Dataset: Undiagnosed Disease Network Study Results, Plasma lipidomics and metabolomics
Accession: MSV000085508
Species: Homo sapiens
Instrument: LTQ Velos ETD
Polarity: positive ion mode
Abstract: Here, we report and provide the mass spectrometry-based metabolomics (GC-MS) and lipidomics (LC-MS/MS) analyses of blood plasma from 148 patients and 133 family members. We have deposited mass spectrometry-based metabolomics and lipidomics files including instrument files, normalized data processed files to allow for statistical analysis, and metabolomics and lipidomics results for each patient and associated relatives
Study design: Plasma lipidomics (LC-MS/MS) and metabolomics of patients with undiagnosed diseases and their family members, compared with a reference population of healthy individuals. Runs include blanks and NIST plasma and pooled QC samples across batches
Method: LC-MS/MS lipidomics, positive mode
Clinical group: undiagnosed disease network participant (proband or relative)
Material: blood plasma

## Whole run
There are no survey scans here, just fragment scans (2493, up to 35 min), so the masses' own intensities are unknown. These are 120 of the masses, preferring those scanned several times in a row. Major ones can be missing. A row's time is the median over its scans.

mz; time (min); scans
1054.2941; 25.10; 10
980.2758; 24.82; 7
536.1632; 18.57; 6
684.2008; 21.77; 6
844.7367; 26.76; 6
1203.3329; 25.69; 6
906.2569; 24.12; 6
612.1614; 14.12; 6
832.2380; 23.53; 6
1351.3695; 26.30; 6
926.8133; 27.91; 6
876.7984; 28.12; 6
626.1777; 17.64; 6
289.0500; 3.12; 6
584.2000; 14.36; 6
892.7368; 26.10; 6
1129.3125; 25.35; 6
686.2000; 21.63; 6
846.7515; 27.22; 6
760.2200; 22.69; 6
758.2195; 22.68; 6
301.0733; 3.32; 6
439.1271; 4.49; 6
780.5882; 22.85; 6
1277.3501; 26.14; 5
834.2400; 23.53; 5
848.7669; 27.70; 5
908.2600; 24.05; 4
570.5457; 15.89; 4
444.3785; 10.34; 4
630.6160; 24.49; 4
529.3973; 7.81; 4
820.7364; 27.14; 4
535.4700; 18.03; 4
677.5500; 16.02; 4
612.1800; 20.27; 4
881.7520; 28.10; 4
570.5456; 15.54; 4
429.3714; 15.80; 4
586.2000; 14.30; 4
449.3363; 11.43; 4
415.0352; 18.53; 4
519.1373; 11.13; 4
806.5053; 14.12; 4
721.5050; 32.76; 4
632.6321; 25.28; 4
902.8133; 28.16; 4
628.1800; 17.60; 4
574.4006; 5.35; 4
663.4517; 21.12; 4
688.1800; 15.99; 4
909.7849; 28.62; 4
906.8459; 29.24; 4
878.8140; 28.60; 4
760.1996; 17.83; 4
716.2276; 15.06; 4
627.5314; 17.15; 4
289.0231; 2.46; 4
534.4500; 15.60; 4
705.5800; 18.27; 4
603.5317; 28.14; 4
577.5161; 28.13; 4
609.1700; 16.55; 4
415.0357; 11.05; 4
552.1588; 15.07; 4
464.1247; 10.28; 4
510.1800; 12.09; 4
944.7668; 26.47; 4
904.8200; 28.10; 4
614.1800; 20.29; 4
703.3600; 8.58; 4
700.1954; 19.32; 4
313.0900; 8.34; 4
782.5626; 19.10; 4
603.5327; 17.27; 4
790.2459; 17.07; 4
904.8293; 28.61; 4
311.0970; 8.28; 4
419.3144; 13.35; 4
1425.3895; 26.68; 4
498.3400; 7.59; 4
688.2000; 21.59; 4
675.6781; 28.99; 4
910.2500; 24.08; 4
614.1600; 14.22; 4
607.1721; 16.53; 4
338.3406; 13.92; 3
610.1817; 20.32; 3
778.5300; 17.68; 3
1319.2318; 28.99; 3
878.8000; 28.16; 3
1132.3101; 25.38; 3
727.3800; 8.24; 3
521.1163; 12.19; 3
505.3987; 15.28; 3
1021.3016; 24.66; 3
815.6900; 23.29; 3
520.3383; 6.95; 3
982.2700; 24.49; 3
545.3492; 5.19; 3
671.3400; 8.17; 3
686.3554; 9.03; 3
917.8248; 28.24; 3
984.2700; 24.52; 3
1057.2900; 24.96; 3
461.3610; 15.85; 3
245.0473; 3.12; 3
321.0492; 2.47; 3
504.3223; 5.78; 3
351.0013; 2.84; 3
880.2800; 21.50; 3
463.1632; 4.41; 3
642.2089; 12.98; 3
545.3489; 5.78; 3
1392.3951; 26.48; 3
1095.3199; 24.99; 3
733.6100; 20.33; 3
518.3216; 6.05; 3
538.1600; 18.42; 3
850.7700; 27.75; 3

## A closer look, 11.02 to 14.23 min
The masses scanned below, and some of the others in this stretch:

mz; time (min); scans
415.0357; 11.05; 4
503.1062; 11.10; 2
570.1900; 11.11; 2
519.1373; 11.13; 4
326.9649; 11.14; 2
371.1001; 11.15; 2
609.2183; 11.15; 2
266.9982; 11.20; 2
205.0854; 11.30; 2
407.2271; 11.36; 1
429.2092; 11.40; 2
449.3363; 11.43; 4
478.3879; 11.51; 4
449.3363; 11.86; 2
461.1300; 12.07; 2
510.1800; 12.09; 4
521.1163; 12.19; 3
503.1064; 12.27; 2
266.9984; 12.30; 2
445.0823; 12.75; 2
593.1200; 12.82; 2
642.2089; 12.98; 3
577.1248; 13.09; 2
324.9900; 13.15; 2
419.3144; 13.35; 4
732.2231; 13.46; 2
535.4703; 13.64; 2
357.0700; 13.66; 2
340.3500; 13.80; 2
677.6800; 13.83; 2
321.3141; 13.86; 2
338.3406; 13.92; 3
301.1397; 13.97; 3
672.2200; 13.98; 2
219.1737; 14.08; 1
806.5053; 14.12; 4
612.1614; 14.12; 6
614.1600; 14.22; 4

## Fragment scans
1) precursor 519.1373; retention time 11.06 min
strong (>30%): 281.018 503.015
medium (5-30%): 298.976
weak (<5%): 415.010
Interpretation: Reads as siloxane background ion. This scan alone may not settle the call.

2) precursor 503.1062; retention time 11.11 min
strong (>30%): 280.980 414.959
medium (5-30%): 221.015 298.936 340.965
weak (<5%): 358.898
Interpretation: Best ion formula, uncertain: C19H22Cl2N8NaO3+. This scan alone may not settle the call.

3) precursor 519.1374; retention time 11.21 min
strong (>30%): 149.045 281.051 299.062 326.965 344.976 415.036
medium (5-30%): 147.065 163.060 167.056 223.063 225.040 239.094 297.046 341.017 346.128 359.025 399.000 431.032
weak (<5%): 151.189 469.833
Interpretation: Small ions: 167.056 C6H7N4O2+, 163.060 C6H11O5+. Often a marker: 163.060 (hexose oxonium); isomers are possible.

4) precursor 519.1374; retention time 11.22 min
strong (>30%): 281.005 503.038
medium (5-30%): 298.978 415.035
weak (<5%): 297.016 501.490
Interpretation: Reads as siloxane background ion. This scan alone may not settle the call.

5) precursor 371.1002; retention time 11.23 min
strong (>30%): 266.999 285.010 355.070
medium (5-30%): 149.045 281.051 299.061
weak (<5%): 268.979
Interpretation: Reads as siloxane background ion. This scan alone may not settle the call.

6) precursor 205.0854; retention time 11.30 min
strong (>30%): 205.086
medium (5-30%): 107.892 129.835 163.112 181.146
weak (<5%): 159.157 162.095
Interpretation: Best ion formula, uncertain: C12H13O3+. This scan alone may not settle the call.

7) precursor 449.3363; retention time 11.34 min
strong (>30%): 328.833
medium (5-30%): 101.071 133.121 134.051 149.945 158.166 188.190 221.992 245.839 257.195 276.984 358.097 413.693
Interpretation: Best ion formula, uncertain: C26H45N2O4+. This scan alone may not settle the call.

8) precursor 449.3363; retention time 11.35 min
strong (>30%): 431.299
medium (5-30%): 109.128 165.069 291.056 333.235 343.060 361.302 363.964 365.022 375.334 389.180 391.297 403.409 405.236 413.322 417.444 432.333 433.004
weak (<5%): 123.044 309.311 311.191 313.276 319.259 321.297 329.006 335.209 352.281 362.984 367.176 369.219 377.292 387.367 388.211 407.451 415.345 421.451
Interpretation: Best ion formula, uncertain: C26H45N2O4+. This scan alone may not settle the call.

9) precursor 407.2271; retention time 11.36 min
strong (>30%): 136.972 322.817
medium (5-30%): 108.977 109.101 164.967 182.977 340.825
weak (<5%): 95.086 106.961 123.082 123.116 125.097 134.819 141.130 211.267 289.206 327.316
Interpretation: Likely formula C20H38O4S2 ([M+H]+, ion C20H39O4S2+).
Annotated peaks:
  182.977 = C4H7O4S2+
  164.967 = C4H5O3S2+
  136.972 = C3H5O2S2+
  109.101 = C8H13+
  108.977 = C2H5OS2+
  95.086 = C7H11+
Ranked candidates for C20H38O4S2 [M+H]+:
  CCCCC(CC)COC(=O)CSSCC(=O)OCC(CC)CCCC, p=0.08
  CC(C)CCCCCOC(=O)CSSCC(=O)OCCCCCC(C)C, p=0.05
  CCCCCCCCCCCCCCCCOC(=O)CSSCC(=O)O (in silico), p=0.04
  CC(C)CCC(C)COC(=O)CSSCC(=O)OCC(C)CCC(C)C, p=0.03
  CCCCC(CCC)OC(=O)CSSCC(=O)OC(CCC)CCCC, p=0.03
  none of these, p=0.77

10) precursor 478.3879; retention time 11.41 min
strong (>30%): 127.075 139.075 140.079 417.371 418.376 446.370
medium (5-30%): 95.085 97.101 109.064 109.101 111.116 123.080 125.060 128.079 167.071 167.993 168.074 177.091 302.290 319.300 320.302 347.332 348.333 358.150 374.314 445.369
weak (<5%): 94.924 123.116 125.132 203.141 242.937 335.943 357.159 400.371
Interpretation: Best ion formula, uncertain: C29H52NO4+.

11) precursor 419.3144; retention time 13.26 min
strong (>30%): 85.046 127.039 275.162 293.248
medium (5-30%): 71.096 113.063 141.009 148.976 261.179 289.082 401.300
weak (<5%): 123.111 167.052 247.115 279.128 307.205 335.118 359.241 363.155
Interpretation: Composition C26H43O4+; not identified further.
Annotated peaks:
  293.248 = C19H33O2+
  127.039 = C6H7O3+

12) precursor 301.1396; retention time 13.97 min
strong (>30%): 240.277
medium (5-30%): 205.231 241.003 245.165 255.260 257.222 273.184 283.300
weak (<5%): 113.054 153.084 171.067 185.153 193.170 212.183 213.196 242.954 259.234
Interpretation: Best ion formula, uncertain: C16H22NaO4+. This scan alone may not settle the call.

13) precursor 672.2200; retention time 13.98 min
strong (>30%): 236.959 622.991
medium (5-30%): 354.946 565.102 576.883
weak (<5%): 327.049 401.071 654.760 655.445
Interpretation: Reads as siloxane background ion. This scan alone may not settle the call.

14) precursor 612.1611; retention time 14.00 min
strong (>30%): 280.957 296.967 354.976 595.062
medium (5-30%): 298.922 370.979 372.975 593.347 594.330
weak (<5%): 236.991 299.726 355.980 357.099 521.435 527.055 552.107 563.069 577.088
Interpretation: Reads as siloxane background ion. This scan alone may not settle the call.

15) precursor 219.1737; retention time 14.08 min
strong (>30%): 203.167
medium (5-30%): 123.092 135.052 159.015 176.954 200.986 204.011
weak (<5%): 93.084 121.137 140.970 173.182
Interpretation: Best ion formula, uncertain: C15H23O+. This scan alone may not settle the call. Much of the strong signal is not assigned to this ion.

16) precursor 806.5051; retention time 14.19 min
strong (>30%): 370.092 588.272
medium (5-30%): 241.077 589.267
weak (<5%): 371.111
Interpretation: Best ion formula, uncertain: C48H69N3NaO6+. This scan alone may not settle the call. Much of the strong signal is not assigned to this ion.

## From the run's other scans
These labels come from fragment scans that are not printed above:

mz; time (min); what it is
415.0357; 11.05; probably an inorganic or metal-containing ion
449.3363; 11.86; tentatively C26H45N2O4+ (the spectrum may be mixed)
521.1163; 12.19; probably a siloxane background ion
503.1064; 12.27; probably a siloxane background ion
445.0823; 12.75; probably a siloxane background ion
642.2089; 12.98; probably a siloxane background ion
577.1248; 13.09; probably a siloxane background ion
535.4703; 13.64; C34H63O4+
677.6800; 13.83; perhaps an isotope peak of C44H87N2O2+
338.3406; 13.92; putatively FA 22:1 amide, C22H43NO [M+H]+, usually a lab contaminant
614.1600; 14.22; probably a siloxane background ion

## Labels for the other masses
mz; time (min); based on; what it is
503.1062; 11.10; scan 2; tentatively C19H22Cl2N8NaO3+
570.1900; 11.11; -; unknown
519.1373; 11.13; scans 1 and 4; probably a siloxane background ion
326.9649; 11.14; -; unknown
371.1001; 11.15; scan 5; probably a siloxane background ion
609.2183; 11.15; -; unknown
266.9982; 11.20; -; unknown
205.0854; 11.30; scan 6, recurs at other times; tentatively C12H13O3+ (perhaps background, or a peak's tail)
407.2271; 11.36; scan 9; probably C20H38O4S2 [M+H]+
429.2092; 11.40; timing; probably [M+Na]+ of the molecule that gives 407.2271 (C20H38O4S2)
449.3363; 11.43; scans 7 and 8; tentatively C26H45N2O4+
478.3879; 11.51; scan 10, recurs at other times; tentatively C29H52NO4+ (perhaps background, or a peak's tail)
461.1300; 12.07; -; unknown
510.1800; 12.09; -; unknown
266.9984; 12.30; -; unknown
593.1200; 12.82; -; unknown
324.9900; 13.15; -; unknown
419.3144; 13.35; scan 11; C26H43O4+
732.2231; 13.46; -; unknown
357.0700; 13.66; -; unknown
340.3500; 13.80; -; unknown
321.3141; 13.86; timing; probably [M+H-NH3]+ of the molecule that gives 338.3406 (putatively FA 22:1 amide), usually a lab contaminant
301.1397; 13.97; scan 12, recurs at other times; tentatively C16H22NaO4+ (perhaps background, or a peak's tail)
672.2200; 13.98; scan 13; probably a siloxane background ion
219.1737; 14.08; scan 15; tentatively C15H23O+ (the spectrum may be mixed)
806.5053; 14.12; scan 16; tentatively C48H69N3NaO6+ (the spectrum may be mixed)
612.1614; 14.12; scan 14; probably a siloxane background ion

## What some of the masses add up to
- At 11.36 min, 2 masses probably come from one molecule, C20H38O4S2: 407.2271 [M+H]+ and 429.2092 [M+Na]+.
- At 13.92 min, 2 masses probably come from one molecule, putatively FA 22:1 amide (C22H43NO), usually a lab contaminant: 338.3406 [M+H]+ and 321.3141 [M+H-NH3]+.